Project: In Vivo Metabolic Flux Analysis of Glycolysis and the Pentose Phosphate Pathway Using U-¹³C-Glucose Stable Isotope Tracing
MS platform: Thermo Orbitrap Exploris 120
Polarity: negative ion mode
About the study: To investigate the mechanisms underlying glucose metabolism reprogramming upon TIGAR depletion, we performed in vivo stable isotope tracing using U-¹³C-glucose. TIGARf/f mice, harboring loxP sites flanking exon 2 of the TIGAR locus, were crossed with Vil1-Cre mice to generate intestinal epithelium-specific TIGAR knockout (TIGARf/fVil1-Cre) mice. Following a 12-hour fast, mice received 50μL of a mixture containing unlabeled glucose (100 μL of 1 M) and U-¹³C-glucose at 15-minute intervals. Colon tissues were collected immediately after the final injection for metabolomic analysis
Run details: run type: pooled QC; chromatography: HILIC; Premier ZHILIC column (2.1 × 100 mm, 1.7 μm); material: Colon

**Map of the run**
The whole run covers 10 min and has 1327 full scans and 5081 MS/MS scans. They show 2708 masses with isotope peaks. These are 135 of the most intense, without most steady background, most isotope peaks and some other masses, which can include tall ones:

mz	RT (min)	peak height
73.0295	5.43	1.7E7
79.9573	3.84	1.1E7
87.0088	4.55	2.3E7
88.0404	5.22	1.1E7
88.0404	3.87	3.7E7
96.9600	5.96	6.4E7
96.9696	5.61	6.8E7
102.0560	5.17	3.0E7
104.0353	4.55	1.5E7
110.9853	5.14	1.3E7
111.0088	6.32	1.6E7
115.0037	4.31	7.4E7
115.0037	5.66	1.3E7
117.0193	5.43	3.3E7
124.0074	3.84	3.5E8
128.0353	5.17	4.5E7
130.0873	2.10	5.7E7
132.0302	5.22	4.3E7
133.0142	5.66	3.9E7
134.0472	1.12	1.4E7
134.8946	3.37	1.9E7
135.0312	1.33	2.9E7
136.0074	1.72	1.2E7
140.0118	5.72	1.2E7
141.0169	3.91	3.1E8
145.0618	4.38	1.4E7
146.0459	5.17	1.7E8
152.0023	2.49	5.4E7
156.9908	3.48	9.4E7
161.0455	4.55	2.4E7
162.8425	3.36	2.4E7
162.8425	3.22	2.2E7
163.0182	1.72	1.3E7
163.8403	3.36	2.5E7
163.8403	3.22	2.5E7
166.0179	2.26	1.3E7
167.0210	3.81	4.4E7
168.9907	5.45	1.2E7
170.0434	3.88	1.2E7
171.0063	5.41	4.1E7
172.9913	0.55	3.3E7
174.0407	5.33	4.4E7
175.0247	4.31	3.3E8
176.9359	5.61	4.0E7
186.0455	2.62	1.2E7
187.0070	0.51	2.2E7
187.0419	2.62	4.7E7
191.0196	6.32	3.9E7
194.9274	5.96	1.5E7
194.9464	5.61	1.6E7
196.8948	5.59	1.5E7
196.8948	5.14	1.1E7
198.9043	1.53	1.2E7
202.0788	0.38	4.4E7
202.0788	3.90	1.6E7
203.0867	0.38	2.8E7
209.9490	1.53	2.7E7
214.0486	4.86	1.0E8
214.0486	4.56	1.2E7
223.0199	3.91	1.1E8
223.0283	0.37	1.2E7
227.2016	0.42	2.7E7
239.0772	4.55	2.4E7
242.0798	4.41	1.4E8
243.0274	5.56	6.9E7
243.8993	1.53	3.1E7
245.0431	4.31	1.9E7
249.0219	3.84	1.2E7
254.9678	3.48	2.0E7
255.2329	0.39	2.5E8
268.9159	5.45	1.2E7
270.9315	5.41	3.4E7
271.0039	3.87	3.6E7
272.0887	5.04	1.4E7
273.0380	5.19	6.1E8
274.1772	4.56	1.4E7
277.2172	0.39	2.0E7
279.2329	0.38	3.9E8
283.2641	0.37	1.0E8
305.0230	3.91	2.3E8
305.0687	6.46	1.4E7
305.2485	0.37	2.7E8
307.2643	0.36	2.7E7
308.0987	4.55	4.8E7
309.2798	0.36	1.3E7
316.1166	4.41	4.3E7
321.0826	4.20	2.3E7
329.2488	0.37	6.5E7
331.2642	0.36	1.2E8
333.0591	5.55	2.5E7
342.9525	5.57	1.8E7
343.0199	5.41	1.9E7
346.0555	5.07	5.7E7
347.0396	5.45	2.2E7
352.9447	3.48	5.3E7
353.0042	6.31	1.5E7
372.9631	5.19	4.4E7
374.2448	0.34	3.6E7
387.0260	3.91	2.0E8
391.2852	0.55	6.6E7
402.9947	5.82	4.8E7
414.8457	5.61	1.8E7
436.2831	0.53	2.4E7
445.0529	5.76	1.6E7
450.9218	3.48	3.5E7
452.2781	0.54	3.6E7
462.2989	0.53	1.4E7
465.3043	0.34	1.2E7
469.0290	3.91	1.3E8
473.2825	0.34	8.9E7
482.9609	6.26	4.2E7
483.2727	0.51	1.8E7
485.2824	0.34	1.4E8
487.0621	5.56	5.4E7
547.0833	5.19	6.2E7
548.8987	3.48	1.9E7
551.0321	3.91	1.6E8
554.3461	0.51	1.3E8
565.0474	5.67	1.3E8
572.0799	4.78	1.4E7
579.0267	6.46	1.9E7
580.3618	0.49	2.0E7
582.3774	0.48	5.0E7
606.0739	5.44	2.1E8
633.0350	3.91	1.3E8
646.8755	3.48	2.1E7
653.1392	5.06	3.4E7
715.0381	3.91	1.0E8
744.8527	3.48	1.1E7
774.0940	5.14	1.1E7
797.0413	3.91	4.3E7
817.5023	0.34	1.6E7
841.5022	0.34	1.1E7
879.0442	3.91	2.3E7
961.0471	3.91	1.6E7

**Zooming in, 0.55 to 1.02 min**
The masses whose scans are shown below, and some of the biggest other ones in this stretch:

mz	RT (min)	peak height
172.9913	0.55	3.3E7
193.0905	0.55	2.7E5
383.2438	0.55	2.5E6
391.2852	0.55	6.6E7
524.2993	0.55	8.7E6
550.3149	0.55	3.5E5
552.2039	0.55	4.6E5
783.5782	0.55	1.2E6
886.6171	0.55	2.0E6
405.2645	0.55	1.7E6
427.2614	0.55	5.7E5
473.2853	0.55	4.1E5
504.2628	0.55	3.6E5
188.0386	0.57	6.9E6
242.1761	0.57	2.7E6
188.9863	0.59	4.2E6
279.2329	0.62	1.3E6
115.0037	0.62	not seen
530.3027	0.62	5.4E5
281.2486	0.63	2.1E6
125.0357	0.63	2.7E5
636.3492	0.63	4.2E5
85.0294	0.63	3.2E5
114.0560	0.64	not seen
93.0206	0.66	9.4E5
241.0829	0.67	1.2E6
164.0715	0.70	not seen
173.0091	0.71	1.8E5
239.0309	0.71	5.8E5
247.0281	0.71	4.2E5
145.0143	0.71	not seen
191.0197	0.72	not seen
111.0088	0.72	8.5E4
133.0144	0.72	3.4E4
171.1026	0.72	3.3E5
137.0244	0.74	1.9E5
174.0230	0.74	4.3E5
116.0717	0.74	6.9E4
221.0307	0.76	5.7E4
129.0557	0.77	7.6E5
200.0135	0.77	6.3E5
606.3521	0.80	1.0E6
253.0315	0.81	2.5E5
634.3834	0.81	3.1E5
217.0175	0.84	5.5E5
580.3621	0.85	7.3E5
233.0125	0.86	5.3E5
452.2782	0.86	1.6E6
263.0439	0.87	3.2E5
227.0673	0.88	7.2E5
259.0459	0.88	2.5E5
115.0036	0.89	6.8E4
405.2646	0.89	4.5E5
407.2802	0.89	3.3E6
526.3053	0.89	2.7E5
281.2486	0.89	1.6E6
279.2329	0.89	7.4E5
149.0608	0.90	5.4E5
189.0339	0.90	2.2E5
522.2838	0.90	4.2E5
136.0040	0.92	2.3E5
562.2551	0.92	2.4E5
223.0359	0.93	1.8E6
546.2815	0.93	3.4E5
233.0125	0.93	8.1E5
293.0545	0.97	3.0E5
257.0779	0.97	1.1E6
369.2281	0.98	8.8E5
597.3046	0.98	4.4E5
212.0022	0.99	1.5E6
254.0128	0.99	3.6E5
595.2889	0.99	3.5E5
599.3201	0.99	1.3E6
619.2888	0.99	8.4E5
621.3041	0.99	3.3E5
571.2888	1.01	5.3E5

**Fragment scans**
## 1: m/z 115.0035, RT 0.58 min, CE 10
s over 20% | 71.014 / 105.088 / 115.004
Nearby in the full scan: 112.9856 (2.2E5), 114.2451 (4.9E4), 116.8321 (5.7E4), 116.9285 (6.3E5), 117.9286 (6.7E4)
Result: C4H3O4-; most likely C4H4O4 as [M-H]-. No structure assigned. This scan alone may not settle the call. (p = 0.89).
Candidates for C4H4O4 [M-H]-, with the chance of each:
  Fumaric acid, O=C(O)C=CC(=O)O: 0.17
  3-hydroxy-4-oxobut-2-enoic acid, O=CC(O)=CC(=O)O: 0.05
  O=CC=C(O)C(=O)O (in silico): 0.05
  not listed: 0.73
Peaks:
  71.014 C3H3O2- (loss of CO2)
  115.004 precursor

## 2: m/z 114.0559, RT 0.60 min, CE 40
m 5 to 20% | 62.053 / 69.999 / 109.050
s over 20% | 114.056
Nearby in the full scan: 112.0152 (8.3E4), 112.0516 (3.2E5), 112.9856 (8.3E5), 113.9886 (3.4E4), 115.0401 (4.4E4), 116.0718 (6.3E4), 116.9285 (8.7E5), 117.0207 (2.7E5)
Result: Tentative composition C5H8NO2-.

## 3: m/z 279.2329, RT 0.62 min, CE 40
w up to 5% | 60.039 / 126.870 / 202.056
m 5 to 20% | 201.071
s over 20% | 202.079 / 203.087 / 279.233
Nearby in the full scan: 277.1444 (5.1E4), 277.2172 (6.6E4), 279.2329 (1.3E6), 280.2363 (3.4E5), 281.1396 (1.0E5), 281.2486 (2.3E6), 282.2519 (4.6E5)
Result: Tentative composition C18H31O2-.

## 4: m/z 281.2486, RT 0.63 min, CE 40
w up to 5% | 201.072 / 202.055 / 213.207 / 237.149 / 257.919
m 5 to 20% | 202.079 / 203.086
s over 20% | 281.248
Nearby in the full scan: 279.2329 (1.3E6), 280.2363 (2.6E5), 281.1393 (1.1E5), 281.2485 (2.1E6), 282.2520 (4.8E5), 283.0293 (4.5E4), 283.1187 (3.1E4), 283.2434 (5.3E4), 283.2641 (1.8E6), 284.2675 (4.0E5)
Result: The ion is C18H33O2-. Possibly formed in the source.

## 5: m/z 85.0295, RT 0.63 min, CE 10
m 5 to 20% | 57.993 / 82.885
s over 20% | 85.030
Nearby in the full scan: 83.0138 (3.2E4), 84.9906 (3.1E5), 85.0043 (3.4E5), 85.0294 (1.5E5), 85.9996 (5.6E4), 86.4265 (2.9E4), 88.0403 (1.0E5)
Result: The ion is C4H5O2-. This scan alone may not settle the call. The spectrum may be mixed.

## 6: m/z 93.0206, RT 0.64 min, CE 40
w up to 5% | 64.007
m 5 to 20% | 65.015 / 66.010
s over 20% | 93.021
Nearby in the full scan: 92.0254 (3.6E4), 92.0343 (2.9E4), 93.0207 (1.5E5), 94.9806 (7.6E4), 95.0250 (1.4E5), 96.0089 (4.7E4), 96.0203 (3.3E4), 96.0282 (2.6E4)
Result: C3HN4-; most likely C3H2N4 as [M-H]-. No structure assigned.

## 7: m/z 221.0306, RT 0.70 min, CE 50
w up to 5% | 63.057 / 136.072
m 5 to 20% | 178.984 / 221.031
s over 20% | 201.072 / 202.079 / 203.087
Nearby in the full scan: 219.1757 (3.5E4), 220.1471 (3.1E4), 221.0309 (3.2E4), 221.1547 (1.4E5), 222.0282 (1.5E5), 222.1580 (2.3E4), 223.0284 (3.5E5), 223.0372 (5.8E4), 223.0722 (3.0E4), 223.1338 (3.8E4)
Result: Tentative composition C7H9O8-. Another ion of the same compound would help confirm this. Much of the strong signal is not assigned to this ion. The spectrum may be mixed.

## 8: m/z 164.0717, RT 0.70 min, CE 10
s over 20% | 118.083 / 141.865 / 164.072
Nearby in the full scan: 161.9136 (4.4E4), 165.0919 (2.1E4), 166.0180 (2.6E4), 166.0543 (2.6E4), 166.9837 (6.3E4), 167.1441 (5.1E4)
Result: Tentative composition C9H10NO2-. Possibly formed in the source.

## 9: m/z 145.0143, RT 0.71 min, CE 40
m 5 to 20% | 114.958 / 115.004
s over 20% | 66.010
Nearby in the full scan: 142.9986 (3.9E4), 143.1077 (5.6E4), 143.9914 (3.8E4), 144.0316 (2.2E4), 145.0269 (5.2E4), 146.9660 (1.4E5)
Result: Tentative composition C5H5O5-.

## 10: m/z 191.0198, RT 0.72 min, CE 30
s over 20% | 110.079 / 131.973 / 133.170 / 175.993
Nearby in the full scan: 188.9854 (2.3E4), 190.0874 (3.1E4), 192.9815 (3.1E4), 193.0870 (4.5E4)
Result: Tentative composition C6H7O7-. Much of the strong signal is not assigned to this ion.

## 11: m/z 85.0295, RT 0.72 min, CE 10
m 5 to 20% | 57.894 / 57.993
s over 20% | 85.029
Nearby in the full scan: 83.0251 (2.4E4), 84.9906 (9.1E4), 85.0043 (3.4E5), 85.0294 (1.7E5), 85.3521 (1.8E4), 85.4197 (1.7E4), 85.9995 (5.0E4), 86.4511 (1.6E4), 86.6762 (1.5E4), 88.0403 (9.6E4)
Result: The ion is C4H5O2-. This scan alone may not settle the call. The spectrum may be mixed.

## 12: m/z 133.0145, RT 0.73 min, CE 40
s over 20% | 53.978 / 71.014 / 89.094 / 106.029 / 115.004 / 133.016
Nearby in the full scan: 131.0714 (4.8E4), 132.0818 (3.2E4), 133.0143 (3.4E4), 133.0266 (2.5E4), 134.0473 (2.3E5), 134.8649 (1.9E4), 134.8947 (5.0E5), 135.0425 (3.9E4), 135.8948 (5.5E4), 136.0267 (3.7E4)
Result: [M-H]- of C4H6O5; a weak lead is Malic acid, O=C(O)CC(O)C(=O)O or something close to it.

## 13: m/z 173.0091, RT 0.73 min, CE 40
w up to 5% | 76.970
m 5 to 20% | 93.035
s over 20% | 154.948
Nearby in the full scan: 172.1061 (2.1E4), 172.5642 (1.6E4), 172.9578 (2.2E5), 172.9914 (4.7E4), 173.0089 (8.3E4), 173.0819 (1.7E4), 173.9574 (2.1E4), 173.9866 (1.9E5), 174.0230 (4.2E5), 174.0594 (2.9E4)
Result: The ion is C6H5O6-. Another ion of the same compound would help confirm this. Much of the strong signal is not assigned to this ion. The spectrum may be mixed.

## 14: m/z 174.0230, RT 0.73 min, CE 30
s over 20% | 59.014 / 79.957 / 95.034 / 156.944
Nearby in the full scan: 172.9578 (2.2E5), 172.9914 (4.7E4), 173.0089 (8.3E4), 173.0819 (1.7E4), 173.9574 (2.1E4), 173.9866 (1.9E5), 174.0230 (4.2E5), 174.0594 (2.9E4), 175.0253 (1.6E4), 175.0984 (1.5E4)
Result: The ion is C6H8NO3S-. This scan alone may not settle the call. Much of the strong signal is not assigned to this ion.

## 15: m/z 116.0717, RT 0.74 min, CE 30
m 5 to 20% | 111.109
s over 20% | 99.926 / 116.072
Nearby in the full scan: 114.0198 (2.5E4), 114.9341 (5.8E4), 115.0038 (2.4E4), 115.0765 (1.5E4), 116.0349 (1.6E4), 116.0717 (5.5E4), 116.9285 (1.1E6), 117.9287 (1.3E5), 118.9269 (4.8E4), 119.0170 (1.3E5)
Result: Tentative composition C5H10NO2-. This scan alone may not settle the call.

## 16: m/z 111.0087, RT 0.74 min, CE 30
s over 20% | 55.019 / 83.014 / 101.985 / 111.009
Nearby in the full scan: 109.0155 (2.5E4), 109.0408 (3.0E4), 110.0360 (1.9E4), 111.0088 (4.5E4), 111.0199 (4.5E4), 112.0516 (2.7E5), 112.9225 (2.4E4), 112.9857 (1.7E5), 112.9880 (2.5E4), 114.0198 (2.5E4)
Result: C5H3O3-; most likely C5H4O3 as [M-H]-. No structure assigned. (p = 0.90).
Candidates for C5H4O3 [M-H]-, with the chance of each:
  3-hydroxy-2H-pyran-2-one, O=c1occcc1O: 0.33
  3-Hydroxy-4H-pyran-4-one, O=c1ccocc1O: 0.03
  not listed: 0.64
Peaks:
  55.019 C3H3O- (loss of C2O2)
  83.014 C4H3O2- (loss of CO)
  111.009 precursor

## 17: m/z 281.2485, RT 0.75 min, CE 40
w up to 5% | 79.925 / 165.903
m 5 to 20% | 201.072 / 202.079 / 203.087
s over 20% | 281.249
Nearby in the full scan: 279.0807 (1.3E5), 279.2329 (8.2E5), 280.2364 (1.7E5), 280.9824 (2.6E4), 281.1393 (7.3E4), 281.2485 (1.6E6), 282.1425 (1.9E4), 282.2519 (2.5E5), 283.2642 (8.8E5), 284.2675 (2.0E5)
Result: The ion is C18H33O2-. Possibly formed in the source.

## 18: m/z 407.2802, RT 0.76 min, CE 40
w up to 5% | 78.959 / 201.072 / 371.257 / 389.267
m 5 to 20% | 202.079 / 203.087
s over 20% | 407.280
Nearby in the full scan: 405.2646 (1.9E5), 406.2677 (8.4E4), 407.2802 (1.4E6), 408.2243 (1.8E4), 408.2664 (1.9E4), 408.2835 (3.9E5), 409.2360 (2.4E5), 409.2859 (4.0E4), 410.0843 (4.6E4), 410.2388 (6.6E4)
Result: Likely Muricholic acid, CC(CCC(=O)O)C1CCC2C3C(O)C(O)C4CC(O)CCC4(C)C3CCC12C or a close isomer (C24H40O5, [M-H]-).

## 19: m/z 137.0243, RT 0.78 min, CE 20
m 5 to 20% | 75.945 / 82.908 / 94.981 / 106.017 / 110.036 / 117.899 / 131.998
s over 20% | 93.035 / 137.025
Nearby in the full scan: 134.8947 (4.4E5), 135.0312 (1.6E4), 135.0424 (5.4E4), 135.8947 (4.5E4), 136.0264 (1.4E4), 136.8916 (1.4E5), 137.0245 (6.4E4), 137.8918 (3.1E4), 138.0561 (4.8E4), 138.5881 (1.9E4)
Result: C7H5O3-; most likely C7H6O3 as [M-H]-. No structure assigned. (p = 0.98).
Candidates for C7H6O3 [M-H]-, with the chance of each:
  Salicylic acid, O=C(O)c1ccccc1O: 0.33
  not listed: 0.67
Peaks:
  93.035 C6H5O- (loss of CO2)
  137.025 precursor

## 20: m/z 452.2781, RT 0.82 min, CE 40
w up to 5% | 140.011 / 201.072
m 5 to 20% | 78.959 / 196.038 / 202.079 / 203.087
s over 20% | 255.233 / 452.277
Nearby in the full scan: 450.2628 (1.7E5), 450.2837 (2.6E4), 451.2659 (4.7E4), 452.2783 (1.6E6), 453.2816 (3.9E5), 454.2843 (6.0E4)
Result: LPE 16:0, C21H44NO7P, [M-H]-; lysophosphatidylethanolamine by its class-specific fragments.
Peaks:
  78.959 O3P-
  196.038 C5H11NO5P-
  255.233 C16H31O2- (loss of C5H12NO5P)
  452.277 precursor

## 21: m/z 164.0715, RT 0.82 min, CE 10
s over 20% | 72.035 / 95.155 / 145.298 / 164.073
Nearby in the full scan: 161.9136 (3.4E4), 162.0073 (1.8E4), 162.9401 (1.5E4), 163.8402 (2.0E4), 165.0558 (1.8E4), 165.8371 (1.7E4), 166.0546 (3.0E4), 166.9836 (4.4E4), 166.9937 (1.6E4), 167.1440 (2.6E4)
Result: Tentative composition C9H10NO2-. Possibly formed in the source.

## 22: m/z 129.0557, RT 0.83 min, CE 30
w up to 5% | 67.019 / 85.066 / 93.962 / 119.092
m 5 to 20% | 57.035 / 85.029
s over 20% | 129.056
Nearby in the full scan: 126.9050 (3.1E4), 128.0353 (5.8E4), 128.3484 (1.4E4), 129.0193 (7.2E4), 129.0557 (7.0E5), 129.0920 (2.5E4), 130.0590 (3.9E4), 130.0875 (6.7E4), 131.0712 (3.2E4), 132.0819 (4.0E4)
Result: C6H9O3-; most likely C6H10O3 as [M-H]-. No structure assigned. (p = 0.86).
Peaks:
  57.035 C3H5O- (loss of C3H4O2)
  67.019 C4H3O- (loss of C2H6O2)
  85.029 C4H5O2- (loss of C2H4O)
  85.066 C5H9O- (loss of CO2)
  129.056 precursor

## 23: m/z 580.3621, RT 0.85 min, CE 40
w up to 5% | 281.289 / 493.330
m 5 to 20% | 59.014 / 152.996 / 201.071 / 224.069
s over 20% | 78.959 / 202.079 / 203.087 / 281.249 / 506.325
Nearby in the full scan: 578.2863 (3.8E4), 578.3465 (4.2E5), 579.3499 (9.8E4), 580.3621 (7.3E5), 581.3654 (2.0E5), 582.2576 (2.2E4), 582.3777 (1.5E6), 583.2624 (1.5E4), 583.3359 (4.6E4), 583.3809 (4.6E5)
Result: The ion is C28H55NO9P-. (p = 0.99). Likely class: Glycerophospholipids.
Peaks:
  59.014 C2H3O2-
  78.959 O3P-
  152.996 C3H6O5P-
  224.069 C7H15NO5P-
  281.249 C18H33O2-
  493.330 C25H50O7P- (loss of C3H5NO2)
  506.325 C25H49NO7P- (loss of C3H6O2)

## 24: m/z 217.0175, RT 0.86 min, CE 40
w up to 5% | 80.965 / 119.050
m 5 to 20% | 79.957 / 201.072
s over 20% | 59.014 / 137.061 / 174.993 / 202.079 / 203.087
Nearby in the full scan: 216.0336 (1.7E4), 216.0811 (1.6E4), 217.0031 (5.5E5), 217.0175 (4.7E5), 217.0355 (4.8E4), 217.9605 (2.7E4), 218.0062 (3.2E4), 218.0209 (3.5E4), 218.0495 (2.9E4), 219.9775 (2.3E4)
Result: Losses from the precursor: SO3 to 137.061. Small ions: 59.014 C2H3O2-. No confident formula. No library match. The spectrum may be mixed.

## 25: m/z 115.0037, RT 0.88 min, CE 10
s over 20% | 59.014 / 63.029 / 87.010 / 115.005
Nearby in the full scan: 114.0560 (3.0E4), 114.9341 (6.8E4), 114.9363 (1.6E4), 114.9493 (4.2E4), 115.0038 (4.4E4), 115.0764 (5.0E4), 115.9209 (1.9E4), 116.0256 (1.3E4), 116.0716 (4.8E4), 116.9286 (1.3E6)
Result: C4H3O4-; most likely C4H4O4 as [M-H]-. No structure assigned. (p = 0.95).
Candidates for C4H4O4 [M-H]-, with the chance of each:
  Glycolide, O=C1COC(=O)CO1: 0.33
  2-formyloxyprop-2-enoic acid, C=C(OC=O)C(=O)O: 0.03
  not listed: 0.64
Peaks:
  59.014 C2H3O2- (loss of C2O2)
  87.010 C3H3O3- (loss of CO)
  115.005 precursor

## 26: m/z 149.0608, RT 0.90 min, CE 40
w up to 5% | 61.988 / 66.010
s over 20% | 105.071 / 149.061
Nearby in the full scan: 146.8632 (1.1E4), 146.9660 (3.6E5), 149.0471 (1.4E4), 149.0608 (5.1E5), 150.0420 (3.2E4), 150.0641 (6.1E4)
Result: The ion is C9H9O2-. (p = 0.98).
Peaks:
  105.071 C8H9- (loss of CO2)
  149.061 precursor

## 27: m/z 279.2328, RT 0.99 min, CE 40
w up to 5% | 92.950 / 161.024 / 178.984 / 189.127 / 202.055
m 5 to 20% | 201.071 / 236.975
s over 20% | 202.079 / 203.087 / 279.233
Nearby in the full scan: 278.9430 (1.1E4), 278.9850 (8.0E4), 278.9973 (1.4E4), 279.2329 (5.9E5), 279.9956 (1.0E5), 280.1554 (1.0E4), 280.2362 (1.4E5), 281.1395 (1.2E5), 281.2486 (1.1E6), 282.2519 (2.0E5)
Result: Tentative composition C18H31O2-. Much of the strong signal is not assigned to this ion.

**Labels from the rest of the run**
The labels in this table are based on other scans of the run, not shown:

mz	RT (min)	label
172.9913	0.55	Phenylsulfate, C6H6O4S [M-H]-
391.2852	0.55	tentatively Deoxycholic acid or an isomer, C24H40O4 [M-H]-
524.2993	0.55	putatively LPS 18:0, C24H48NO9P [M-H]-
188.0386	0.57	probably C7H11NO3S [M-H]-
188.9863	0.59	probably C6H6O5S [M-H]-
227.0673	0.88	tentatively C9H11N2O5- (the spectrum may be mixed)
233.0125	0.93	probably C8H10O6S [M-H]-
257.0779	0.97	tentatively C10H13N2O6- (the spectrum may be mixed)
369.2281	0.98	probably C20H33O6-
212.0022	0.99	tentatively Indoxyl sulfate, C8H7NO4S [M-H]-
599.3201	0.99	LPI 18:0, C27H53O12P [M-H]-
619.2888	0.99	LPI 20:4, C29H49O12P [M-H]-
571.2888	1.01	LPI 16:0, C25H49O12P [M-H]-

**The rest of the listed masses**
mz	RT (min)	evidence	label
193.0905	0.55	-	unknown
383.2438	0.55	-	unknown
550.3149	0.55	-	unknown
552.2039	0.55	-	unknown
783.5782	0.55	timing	probably [2M-H]- of the molecule that gives 391.2852 (tentatively Deoxycholic acid or an isomer)
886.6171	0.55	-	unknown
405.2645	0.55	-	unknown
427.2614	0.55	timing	probably [M+Cl]- of the molecule that gives 391.2852 (tentatively Deoxycholic acid or an isomer)
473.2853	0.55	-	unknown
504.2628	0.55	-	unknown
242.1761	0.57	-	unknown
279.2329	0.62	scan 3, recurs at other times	tentatively C18H31O2- (perhaps background, or a peak's tail)
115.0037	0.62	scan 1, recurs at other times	probably C4H4O4 [M-H]- (not in the survey scan, so doubtful) (perhaps background, or a peak's tail)
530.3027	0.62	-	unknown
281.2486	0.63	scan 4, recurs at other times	probably C18H33O2- (perhaps background, or a peak's tail)
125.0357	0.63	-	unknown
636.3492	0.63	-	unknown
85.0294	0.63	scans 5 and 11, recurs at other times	probably C4H5O2- (the spectrum may be mixed) (perhaps background, or a peak's tail)
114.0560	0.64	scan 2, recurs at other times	tentatively C5H8NO2- (not in the survey scan, so doubtful) (perhaps background, or a peak's tail)
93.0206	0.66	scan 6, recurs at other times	probably C3H2N4 [M-H]- (perhaps background, or a peak's tail)
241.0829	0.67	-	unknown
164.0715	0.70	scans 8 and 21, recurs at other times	tentatively C9H10NO2- (not in the survey scan, so doubtful) (perhaps background, or a peak's tail)
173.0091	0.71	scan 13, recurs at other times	probably C6H5O6- (the spectrum may be mixed) (perhaps background, or a peak's tail)
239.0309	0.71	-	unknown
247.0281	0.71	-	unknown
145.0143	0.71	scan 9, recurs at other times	tentatively C5H5O5- (not in the survey scan, so doubtful) (perhaps background, or a peak's tail)
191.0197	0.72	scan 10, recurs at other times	tentatively C6H7O7- (the spectrum may be mixed) (not in the survey scan, so doubtful) (perhaps background, or a peak's tail)
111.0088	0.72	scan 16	probably C5H4O3 [M-H]-
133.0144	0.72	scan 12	tentatively Malic acid or an isomer, C4H6O5 [M-H]-
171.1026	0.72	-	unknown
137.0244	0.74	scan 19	probably C7H6O3 [M-H]-
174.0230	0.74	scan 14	probably C6H8NO3S- (the spectrum may be mixed)
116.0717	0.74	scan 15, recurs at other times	tentatively C5H10NO2- (perhaps background, or a peak's tail)
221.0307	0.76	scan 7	tentatively C7H9O8- (the spectrum may be mixed)
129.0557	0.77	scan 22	probably C6H10O3 [M-H]-
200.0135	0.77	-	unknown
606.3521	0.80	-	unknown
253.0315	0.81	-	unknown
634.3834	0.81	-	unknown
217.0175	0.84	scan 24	unknown
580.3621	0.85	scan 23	C28H55NO9P-
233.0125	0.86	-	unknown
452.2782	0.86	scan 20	LPE 16:0, C21H44NO7P [M-H]-
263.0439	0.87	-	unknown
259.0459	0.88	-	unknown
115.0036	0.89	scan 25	probably C4H4O4 [M-H]-
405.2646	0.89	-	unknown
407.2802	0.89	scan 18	likely Muricholic acid or an isomer, C24H40O5 [M-H]-
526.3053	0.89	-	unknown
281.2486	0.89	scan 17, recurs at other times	probably C18H33O2- (perhaps background, or a peak's tail)
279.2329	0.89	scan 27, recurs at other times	tentatively C18H31O2- (the spectrum may be mixed) (perhaps background, or a peak's tail)
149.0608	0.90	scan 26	C9H9O2-
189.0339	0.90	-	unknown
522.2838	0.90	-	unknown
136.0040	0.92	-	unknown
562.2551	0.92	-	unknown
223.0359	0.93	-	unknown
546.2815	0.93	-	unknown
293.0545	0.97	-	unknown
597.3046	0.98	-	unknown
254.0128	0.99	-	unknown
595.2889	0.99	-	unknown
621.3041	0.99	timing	probably [M+Na-2H]- of the molecule that gives 599.3201 (LPI 18:0)

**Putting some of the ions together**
- At 0.55 min, 3 masses probably come from one molecule, tentatively Deoxycholic acid or an isomer (C24H40O4): 391.2852 [M-H]-, 427.2614 [M+Cl]- and 783.5782 [2M-H]-.
- At 0.99 min, 2 masses probably come from one molecule, LPI 18:0 (C27H53O12P): 599.3201 [M-H]- and 621.3041 [M+Na-2H]-.